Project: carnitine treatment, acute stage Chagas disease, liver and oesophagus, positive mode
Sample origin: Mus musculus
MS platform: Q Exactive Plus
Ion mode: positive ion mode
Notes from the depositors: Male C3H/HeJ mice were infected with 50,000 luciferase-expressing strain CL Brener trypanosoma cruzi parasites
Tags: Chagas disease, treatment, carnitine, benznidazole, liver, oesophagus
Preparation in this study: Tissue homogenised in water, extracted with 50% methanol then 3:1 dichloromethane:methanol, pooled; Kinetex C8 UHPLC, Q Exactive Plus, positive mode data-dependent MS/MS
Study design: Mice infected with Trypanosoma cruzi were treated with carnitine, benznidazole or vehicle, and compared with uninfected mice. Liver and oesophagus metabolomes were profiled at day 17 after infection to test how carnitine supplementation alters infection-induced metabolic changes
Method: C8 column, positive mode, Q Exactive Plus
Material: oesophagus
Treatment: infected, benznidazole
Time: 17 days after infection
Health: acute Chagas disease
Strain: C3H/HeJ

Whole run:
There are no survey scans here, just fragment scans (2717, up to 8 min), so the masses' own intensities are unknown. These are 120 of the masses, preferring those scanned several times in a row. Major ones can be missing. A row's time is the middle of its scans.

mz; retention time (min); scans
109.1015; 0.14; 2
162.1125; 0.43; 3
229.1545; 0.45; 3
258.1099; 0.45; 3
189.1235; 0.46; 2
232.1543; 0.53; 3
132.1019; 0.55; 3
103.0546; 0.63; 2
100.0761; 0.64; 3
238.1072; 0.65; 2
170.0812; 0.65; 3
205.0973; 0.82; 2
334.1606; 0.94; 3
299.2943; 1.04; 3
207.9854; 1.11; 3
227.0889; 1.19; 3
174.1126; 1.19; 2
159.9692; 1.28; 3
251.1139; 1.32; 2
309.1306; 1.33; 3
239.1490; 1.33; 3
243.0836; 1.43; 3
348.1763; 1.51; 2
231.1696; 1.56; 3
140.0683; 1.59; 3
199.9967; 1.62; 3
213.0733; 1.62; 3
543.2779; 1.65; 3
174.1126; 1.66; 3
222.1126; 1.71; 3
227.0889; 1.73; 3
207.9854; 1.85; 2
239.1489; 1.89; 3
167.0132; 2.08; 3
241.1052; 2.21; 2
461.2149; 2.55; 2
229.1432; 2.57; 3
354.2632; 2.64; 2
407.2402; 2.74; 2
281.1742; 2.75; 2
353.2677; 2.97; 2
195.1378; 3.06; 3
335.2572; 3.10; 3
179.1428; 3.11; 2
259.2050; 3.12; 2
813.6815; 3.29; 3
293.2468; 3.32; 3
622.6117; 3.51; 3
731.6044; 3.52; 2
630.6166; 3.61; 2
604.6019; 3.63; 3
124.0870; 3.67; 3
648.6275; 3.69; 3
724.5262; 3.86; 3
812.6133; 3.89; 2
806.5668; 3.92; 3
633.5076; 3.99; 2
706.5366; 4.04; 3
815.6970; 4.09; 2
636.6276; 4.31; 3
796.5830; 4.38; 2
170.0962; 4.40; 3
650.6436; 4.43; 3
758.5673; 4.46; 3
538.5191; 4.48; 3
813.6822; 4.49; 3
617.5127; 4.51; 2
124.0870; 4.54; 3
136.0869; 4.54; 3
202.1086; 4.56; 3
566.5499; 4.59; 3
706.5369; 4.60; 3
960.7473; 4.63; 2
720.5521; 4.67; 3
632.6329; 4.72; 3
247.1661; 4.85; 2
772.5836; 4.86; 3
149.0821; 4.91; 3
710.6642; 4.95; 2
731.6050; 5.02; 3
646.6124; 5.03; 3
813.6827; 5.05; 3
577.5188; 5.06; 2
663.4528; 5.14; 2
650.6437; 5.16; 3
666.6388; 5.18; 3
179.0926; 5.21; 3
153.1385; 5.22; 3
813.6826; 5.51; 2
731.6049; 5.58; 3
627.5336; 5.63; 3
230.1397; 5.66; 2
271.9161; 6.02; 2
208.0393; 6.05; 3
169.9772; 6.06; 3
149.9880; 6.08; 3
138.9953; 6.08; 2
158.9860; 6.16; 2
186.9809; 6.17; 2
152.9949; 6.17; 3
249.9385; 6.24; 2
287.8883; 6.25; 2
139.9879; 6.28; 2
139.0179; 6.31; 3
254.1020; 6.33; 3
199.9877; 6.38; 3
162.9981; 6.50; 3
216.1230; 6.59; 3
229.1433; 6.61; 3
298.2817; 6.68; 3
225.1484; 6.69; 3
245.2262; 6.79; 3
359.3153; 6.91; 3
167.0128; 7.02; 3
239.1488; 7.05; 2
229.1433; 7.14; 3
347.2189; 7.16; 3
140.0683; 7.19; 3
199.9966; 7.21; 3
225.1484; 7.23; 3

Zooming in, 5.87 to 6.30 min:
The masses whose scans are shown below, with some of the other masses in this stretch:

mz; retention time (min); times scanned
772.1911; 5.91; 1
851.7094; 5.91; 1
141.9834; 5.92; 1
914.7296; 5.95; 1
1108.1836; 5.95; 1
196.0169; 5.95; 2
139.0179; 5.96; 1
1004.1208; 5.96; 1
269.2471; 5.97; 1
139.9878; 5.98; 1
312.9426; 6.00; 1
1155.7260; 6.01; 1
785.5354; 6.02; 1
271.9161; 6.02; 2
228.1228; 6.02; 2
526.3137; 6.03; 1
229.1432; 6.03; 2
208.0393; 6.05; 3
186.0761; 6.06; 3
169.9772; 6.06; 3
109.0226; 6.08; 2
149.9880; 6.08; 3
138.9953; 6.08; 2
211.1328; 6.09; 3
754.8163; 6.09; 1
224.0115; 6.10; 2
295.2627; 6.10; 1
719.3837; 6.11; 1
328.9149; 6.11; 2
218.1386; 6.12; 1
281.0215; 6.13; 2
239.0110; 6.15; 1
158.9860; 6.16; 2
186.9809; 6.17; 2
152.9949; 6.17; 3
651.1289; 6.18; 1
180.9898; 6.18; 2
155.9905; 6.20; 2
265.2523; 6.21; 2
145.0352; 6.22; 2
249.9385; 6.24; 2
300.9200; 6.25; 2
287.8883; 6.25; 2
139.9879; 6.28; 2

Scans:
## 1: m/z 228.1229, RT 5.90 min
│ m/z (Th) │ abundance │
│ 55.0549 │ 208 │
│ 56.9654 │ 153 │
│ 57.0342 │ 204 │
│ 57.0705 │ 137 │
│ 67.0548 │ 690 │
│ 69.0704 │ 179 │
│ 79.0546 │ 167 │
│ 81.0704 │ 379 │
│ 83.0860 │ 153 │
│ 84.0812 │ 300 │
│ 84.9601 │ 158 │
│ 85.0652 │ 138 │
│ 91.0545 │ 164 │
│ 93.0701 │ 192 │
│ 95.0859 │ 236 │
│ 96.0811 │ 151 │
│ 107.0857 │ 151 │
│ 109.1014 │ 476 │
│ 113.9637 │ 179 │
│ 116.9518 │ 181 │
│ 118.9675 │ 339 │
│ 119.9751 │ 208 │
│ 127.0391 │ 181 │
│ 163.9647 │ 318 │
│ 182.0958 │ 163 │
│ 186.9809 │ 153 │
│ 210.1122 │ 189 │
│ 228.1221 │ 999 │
Ion formula C11H18NO4+; adduct and structure open. (p = 0.98).
Annotated peaks: 55.0549 C4H7+; 57.0342 C3H5O+; 57.0705 C4H9+; 67.0548 C5H7+; 69.0704 C5H9+; 79.0546 C6H7+; 81.0704 C6H9+; 83.0860 C6H11+; 84.0812 C5H10N+; 85.0652 C5H9O+; 91.0545 C7H7+; 93.0701 C7H9+; 95.0859 C7H11+; 96.0811 C6H10N+; 107.0857 C8H11+; 109.1014 C8H13+; 127.0391 C6H7O3+; 210.1122 C11H16NO3+; 228.1221 precursor

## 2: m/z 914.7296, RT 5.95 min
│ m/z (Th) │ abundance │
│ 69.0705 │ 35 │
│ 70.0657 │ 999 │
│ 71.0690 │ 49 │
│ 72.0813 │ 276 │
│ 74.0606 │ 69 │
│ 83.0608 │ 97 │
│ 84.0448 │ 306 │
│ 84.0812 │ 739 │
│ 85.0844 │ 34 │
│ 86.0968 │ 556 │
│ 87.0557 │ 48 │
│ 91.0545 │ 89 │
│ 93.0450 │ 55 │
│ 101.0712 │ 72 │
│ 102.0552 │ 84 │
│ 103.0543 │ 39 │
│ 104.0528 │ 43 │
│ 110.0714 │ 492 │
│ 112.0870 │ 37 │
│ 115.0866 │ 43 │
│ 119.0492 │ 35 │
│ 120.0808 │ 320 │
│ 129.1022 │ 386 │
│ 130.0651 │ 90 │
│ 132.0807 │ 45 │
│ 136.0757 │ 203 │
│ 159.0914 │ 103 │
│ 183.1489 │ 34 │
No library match. No formula scored well. Low-mass fragments fit 159.0914 C10H11N2+, 130.0651 C9H8N+, 120.0808 C8H10N+, 110.0714 C5H8N3+, 102.0552 C4H8NO2+, 101.0712 C4H9N2O+, 93.0450 C5H5N2+, 91.0545 C7H7+, 86.0968 C5H12N+, 84.0812 C5H10N+, 84.0448 C4H6NO+, 83.0608 C4H7N2+, 74.0606 C3H8NO+, 72.0813 C4H10N+, 70.0657 C4H8N+.

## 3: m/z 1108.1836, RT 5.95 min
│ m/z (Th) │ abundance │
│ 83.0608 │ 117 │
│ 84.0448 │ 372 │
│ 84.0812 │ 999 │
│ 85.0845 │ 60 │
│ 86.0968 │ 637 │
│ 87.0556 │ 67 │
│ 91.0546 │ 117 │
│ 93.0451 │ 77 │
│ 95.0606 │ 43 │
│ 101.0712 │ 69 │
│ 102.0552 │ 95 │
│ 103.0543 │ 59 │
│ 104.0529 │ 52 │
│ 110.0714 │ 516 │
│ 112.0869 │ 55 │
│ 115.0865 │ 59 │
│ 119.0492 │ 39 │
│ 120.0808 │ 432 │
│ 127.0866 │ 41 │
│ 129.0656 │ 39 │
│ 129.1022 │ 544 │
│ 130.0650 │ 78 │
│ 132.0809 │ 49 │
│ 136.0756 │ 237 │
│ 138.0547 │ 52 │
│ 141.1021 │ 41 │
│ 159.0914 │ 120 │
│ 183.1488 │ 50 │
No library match. No formula scored well. Low-mass fragments fit 159.0914 C10H11N2+, 130.0650 C9H8N+, 120.0808 C8H10N+, 115.0865 C5H11N2O+, 112.0869 C5H10N3+, 110.0714 C5H8N3+, 103.0543 C8H7+, 102.0552 C4H8NO2+, 101.0712 C4H9N2O+, 93.0451 C5H5N2+, 91.0546 C7H7+, 87.0556 C3H7N2O+, 86.0968 C5H12N+, 84.0812 C5H10N+, 84.0448 C4H6NO+, 83.0608 C4H7N2+.

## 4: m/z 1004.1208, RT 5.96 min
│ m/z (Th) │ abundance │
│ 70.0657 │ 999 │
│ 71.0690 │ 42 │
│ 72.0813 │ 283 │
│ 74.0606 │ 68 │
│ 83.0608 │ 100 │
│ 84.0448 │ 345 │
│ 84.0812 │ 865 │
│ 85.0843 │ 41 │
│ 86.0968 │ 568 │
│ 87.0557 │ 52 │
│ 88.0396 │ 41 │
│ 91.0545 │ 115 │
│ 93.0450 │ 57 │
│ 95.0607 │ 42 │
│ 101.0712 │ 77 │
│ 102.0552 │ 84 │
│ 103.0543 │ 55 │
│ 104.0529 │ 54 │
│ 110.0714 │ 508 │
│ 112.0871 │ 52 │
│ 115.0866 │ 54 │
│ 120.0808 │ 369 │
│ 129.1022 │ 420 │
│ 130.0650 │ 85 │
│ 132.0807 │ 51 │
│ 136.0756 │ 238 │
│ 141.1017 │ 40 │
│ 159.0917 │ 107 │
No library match. No formula scored well. Low-mass fragments fit 159.0917 C10H11N2+, 132.0807 C9H10N+, 130.0650 C9H8N+, 120.0808 C8H10N+, 115.0866 C5H11N2O+, 112.0871 C5H10N3+, 110.0714 C5H8N3+, 103.0543 C8H7+, 102.0552 C4H8NO2+, 101.0712 C4H9N2O+, 93.0450 C5H5N2+, 91.0545 C7H7+, 87.0557 C3H7N2O+, 86.0968 C5H12N+, 84.0812 C5H10N+, 84.0448 C4H6NO+, 83.0608 C4H7N2+, 74.0606 C3H8NO+, 72.0813 C4H10N+, 70.0657 C4H8N+.

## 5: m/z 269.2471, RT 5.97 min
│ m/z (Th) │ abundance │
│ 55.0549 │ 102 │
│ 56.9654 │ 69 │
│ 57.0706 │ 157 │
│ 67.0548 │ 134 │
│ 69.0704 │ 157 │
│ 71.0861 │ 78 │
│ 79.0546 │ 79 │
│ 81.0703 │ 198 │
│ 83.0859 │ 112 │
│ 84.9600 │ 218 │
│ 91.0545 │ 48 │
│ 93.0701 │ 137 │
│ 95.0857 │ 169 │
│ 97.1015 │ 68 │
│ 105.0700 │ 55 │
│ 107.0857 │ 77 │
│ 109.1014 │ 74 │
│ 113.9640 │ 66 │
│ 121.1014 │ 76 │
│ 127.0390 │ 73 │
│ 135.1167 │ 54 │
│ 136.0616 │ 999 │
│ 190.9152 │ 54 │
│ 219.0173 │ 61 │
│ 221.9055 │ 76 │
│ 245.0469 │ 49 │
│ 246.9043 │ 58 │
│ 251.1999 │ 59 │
Ion formula C17H33O2+; adduct and structure open. Much of the strong signal is not assigned to this ion.

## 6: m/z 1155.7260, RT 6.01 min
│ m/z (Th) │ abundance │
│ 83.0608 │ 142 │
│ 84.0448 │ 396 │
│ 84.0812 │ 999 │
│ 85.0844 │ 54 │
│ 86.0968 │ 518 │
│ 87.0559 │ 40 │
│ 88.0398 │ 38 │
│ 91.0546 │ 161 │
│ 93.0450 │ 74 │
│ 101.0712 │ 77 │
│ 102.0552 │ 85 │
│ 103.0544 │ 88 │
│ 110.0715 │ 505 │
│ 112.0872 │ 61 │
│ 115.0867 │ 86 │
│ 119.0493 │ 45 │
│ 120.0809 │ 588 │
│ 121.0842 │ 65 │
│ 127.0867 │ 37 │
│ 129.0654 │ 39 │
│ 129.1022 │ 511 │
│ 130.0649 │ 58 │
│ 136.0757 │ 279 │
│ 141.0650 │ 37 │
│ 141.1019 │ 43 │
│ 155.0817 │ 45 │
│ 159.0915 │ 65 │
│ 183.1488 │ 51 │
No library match. No formula scored well. Low-mass fragments fit 159.0915 C10H11N2+, 130.0649 C9H8N+, 120.0809 C8H10N+, 115.0867 C5H11N2O+, 112.0872 C5H10N3+, 110.0715 C5H8N3+, 103.0544 C8H7+, 102.0552 C4H8NO2+, 101.0712 C4H9N2O+, 93.0450 C5H5N2+, 91.0546 C7H7+, 86.0968 C5H12N+, 84.0812 C5H10N+, 84.0448 C4H6NO+, 83.0608 C4H7N2+.

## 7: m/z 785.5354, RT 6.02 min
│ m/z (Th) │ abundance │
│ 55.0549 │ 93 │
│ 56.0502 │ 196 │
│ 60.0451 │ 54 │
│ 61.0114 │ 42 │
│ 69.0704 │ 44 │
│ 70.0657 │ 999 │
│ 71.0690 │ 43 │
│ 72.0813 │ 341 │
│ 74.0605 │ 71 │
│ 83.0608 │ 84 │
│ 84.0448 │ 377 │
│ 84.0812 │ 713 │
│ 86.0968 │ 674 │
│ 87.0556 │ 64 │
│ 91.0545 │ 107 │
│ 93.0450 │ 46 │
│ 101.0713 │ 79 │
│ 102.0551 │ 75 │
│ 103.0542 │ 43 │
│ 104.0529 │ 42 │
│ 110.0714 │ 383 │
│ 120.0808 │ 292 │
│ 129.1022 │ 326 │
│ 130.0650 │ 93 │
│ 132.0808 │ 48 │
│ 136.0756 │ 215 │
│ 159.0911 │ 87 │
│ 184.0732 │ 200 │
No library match. No formula scored well. Low-mass fragments fit 130.0650 C9H8N+, 120.0808 C8H10N+, 110.0714 C5H8N3+, 102.0551 C4H8NO2+, 101.0713 C4H9N2O+, 91.0545 C7H7+, 87.0556 C3H7N2O+, 86.0968 C5H12N+, 84.0812 C5H10N+, 84.0448 C4H6NO+, 83.0608 C4H7N2+, 74.0605 C3H8NO+, 72.0813 C4H10N+, 70.0657 C4H8N+, 60.0451 C2H6NO+, 56.0502 C3H6N+, 55.0549 C4H7+.

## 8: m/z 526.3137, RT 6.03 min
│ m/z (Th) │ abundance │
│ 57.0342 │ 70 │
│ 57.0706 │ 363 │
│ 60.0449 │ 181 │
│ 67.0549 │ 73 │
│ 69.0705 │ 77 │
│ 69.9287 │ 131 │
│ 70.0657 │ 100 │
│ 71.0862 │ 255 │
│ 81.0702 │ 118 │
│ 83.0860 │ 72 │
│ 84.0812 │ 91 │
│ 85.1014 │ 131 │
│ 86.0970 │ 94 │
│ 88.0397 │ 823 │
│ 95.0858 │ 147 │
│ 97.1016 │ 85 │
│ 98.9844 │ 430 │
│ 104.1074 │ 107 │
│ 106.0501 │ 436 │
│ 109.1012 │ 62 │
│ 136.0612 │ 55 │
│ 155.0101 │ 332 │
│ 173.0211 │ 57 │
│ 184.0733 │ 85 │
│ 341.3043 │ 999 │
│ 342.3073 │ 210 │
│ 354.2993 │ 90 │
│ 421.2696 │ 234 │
[M+H]+ of LPS 18:0, C24H48NO9P. (p = 0.93).
Annotated peaks: 57.0342 C3H5O+; 57.0706 C4H9+; 60.0449 C2H6NO+; 67.0549 C5H7+; 69.0705 C5H9+; 70.0657 C4H8N+; 71.0862 C5H11+; 81.0702 C6H9+; 83.0860 C6H11+; 84.0812 C5H10N+; 85.1014 C6H13+; 86.0970 C5H12N+; 88.0397 C3H6NO2+; 95.0858 C7H11+; 97.1016 C7H13+; 98.9844 H4O4P+; 104.1074 C5H14NO+; 106.0501 C3H8NO3+; 109.1012 C8H13+; 136.0612 C4H10NO4+; 155.0101 C3H8O5P+; 173.0211 C3H10O6P+; 184.0733 C5H15NO4P+; 341.3043 C21H41O3+

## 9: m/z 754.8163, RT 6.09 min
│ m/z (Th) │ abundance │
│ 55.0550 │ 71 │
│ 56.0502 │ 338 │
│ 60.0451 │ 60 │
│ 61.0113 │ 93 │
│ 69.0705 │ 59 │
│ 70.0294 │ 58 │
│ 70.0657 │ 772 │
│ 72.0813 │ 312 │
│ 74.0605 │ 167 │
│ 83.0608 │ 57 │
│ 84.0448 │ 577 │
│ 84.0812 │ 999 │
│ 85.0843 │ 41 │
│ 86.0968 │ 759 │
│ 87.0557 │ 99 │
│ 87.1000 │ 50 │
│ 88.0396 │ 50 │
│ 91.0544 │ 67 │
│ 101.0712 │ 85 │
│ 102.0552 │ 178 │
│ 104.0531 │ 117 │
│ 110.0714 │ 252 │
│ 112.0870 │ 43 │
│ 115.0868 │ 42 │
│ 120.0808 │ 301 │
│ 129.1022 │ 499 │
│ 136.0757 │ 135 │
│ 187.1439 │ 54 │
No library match. Formula candidates: C53H104N+ 0.68. Assuming C53H104N+: peaks explained: 91.0544 C7H7+, 69.0705 C5H9+, 55.0550 C4H7+.

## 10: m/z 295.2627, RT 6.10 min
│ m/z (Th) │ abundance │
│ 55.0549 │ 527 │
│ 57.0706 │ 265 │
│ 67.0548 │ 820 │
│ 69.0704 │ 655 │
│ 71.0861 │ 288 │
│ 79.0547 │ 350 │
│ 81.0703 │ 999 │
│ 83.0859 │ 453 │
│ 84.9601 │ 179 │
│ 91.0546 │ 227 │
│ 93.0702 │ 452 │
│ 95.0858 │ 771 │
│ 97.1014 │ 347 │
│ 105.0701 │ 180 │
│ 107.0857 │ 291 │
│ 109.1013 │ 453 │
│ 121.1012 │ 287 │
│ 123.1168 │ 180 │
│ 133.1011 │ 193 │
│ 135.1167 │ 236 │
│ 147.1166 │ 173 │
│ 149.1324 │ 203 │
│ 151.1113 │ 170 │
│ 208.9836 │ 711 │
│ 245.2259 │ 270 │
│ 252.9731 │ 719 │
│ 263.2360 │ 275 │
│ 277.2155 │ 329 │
Ion formula C19H35O2+; adduct and structure open. (p = 0.98).
Annotated peaks: 55.0549 C4H7+; 57.0706 C4H9+; 67.0548 C5H7+; 69.0704 C5H9+; 71.0861 C5H11+; 79.0547 C6H7+; 81.0703 C6H9+; 83.0859 C6H11+; 91.0546 C7H7+; 93.0702 C7H9+; 95.0858 C7H11+; 97.1014 C7H13+; 105.0701 C8H9+; 107.0857 C8H11+; 109.1013 C8H13+; 123.1168 C9H15+; 133.1011 C10H13+; 135.1167 C10H15+; 147.1166 C11H15+; 149.1324 C11H17+; 151.1113 C10H15O+; 245.2259 C18H29+

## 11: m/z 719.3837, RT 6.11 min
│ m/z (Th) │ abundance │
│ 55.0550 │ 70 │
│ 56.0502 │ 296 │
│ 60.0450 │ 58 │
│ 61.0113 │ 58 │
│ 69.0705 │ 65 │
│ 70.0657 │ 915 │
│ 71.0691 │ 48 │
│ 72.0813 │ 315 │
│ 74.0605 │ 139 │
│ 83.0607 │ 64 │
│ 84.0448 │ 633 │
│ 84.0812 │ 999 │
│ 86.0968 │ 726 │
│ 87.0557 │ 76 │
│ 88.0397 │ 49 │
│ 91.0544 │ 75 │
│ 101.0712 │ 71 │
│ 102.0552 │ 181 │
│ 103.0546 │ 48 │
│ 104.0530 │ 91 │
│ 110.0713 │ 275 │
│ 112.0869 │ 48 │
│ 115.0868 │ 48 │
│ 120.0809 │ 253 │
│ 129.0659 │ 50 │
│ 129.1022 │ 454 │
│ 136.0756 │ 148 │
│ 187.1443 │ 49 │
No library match. No formula scored well. Low-mass fragments fit 120.0809 C8H10N+, 110.0713 C5H8N3+, 102.0552 C4H8NO2+, 101.0712 C4H9N2O+, 91.0544 C7H7+, 87.0557 C3H7N2O+, 86.0968 C5H12N+, 84.0812 C5H10N+, 84.0448 C4H6NO+, 83.0607 C4H7N2+, 74.0605 C3H8NO+, 72.0813 C4H10N+, 70.0657 C4H8N+, 69.0705 C5H9+, 60.0450 C2H6NO+, 56.0502 C3H6N+, 55.0550 C4H7+.

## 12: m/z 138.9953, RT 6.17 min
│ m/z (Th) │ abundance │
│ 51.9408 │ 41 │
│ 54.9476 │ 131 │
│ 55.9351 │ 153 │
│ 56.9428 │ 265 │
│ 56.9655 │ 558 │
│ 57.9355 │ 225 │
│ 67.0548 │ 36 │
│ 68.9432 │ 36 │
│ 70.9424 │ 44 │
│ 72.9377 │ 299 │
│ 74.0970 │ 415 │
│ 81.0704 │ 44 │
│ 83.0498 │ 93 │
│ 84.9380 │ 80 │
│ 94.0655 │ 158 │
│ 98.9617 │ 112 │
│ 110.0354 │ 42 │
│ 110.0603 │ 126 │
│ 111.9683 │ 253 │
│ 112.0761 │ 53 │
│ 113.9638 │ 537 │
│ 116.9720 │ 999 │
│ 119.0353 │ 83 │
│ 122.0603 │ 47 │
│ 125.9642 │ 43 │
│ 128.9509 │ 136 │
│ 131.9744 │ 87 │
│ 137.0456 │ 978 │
Likely inorganic or metal-containing ion. This scan alone may not settle the call. (p = 0.78)

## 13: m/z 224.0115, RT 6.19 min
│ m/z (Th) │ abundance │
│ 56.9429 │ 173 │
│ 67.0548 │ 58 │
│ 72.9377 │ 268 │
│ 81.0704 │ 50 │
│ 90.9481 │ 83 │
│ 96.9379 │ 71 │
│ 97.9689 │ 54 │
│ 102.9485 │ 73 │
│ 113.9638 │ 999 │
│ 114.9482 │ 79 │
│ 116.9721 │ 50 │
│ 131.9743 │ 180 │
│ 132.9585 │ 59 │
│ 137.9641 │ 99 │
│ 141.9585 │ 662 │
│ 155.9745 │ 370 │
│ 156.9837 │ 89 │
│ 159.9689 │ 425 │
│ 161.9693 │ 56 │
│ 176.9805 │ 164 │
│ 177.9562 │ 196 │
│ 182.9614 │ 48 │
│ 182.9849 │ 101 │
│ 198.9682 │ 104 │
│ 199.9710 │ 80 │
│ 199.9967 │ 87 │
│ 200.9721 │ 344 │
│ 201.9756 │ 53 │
Likely inorganic or metal-containing ion. (p = 0.80)

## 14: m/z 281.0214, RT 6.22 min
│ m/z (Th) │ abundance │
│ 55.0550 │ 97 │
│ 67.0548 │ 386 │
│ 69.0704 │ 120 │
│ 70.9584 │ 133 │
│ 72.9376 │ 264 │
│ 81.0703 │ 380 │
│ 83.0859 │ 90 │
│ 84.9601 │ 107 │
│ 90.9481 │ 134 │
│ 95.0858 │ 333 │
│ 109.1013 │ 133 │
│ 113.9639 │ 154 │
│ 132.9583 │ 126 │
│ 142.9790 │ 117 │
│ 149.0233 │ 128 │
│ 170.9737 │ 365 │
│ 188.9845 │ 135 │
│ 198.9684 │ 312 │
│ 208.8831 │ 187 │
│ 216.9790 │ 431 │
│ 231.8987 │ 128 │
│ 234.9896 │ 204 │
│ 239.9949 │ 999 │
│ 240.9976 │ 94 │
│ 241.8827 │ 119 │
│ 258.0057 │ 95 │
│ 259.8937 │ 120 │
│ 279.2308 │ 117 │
Likely inorganic or metal-containing ion. This scan alone may not settle the call. (p = 0.78)

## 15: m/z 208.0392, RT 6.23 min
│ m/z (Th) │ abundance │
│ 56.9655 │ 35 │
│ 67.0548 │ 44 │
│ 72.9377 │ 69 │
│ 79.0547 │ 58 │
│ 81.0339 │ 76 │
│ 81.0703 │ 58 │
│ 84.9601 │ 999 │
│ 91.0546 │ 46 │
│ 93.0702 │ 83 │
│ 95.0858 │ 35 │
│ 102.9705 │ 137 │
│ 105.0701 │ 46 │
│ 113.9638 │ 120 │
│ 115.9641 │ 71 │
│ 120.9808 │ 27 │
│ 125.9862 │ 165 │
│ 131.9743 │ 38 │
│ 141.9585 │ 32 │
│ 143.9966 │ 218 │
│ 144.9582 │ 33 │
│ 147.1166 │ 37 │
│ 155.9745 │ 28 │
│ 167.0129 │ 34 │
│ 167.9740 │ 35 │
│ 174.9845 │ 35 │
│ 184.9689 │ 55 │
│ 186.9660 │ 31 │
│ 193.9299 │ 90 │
Likely inorganic or metal-containing ion. (p = 0.80)

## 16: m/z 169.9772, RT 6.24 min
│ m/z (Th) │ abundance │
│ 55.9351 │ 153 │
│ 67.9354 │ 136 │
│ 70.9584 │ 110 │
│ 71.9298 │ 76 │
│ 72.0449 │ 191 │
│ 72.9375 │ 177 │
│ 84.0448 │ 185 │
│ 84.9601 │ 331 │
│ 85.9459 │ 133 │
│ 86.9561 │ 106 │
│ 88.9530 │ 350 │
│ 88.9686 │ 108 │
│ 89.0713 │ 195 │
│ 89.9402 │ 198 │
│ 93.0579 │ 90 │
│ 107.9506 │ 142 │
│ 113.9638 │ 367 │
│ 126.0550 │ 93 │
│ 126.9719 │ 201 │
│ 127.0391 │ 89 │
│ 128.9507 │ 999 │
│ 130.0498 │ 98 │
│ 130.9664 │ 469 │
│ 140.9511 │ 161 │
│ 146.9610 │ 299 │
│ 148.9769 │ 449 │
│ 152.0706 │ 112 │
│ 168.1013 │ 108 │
Likely inorganic or metal-containing ion. (p = 0.80)

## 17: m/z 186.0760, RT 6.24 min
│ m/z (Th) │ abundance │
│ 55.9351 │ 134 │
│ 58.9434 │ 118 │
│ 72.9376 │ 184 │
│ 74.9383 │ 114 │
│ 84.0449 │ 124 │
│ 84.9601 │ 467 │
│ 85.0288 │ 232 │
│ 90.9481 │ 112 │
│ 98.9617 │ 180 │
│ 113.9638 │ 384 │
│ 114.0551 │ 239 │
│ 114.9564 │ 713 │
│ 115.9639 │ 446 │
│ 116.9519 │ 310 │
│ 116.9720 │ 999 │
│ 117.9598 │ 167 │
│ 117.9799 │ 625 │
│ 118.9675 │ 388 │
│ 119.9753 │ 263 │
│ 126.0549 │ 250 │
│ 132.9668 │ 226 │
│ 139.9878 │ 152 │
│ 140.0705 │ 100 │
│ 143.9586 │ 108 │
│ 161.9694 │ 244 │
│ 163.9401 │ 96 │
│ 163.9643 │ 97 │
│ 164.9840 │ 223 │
Best ion formula, uncertain: C8H12NO4+. This ion alone may not settle the call. Much of the strong signal is not assigned to this ion.

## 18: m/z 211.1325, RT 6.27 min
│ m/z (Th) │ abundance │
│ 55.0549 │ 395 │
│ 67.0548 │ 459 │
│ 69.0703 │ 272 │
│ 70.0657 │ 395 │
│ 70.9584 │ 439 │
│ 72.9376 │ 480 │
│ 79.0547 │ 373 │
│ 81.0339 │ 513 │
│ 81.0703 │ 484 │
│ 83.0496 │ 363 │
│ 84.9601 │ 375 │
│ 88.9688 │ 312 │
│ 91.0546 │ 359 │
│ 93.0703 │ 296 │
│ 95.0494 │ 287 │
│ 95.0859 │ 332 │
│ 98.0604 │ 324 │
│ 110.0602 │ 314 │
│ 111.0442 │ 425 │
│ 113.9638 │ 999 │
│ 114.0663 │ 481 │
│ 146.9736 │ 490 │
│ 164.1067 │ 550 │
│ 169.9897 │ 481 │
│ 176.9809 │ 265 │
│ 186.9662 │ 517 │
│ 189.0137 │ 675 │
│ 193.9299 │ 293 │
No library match. No formula scored well. Low-mass fragments fit 111.0442 C6H7O2+, 95.0859 C7H11+, 95.0494 C6H7O+, 93.0703 C7H9+, 91.0546 C7H7+, 83.0496 C5H7O+, 81.0703 C6H9+, 81.0339 C5H5O+, 79.0547 C6H7+, 69.0703 C5H9+, 67.0548 C5H7+, 55.0549 C4H7+.

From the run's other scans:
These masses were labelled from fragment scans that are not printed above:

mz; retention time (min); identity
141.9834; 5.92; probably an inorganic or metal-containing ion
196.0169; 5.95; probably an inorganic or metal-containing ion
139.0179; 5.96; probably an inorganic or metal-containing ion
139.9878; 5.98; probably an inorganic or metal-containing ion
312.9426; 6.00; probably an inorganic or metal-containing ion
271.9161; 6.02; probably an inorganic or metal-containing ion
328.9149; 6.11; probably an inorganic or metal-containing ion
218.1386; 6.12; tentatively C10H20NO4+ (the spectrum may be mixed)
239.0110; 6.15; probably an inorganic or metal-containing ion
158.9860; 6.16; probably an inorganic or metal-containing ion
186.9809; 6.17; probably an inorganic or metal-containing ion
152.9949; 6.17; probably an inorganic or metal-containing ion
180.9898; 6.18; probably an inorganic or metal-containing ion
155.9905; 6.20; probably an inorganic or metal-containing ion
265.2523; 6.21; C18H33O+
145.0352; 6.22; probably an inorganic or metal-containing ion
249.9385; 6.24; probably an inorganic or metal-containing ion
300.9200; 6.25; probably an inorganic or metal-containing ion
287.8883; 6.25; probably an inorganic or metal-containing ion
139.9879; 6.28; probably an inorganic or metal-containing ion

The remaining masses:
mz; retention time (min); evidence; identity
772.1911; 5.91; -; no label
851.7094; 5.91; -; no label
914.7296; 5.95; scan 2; no label
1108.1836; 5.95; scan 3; no label
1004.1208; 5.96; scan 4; no label
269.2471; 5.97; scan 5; probably C17H33O2+ (the spectrum may be mixed)
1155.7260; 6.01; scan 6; no label
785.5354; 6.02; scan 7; no label
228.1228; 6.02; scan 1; C11H18NO4+
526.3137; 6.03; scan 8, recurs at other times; LPS 18:0, C24H48NO9P [M+H]+ (perhaps background, or a peak's tail)
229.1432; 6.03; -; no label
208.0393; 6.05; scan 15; probably an inorganic or metal-containing ion
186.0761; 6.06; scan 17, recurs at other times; tentatively C8H12NO4+ (the spectrum may be mixed) (perhaps background, or a peak's tail)
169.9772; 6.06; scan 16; probably an inorganic or metal-containing ion
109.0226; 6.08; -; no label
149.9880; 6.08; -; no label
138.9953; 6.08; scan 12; probably an inorganic or metal-containing ion
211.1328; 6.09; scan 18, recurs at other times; no label (perhaps background, or a peak's tail)
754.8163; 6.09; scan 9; no label
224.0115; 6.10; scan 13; probably an inorganic or metal-containing ion
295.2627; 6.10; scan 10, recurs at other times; C19H35O2+ (perhaps background, or a peak's tail)
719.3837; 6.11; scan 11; no label
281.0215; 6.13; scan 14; probably an inorganic or metal-containing ion
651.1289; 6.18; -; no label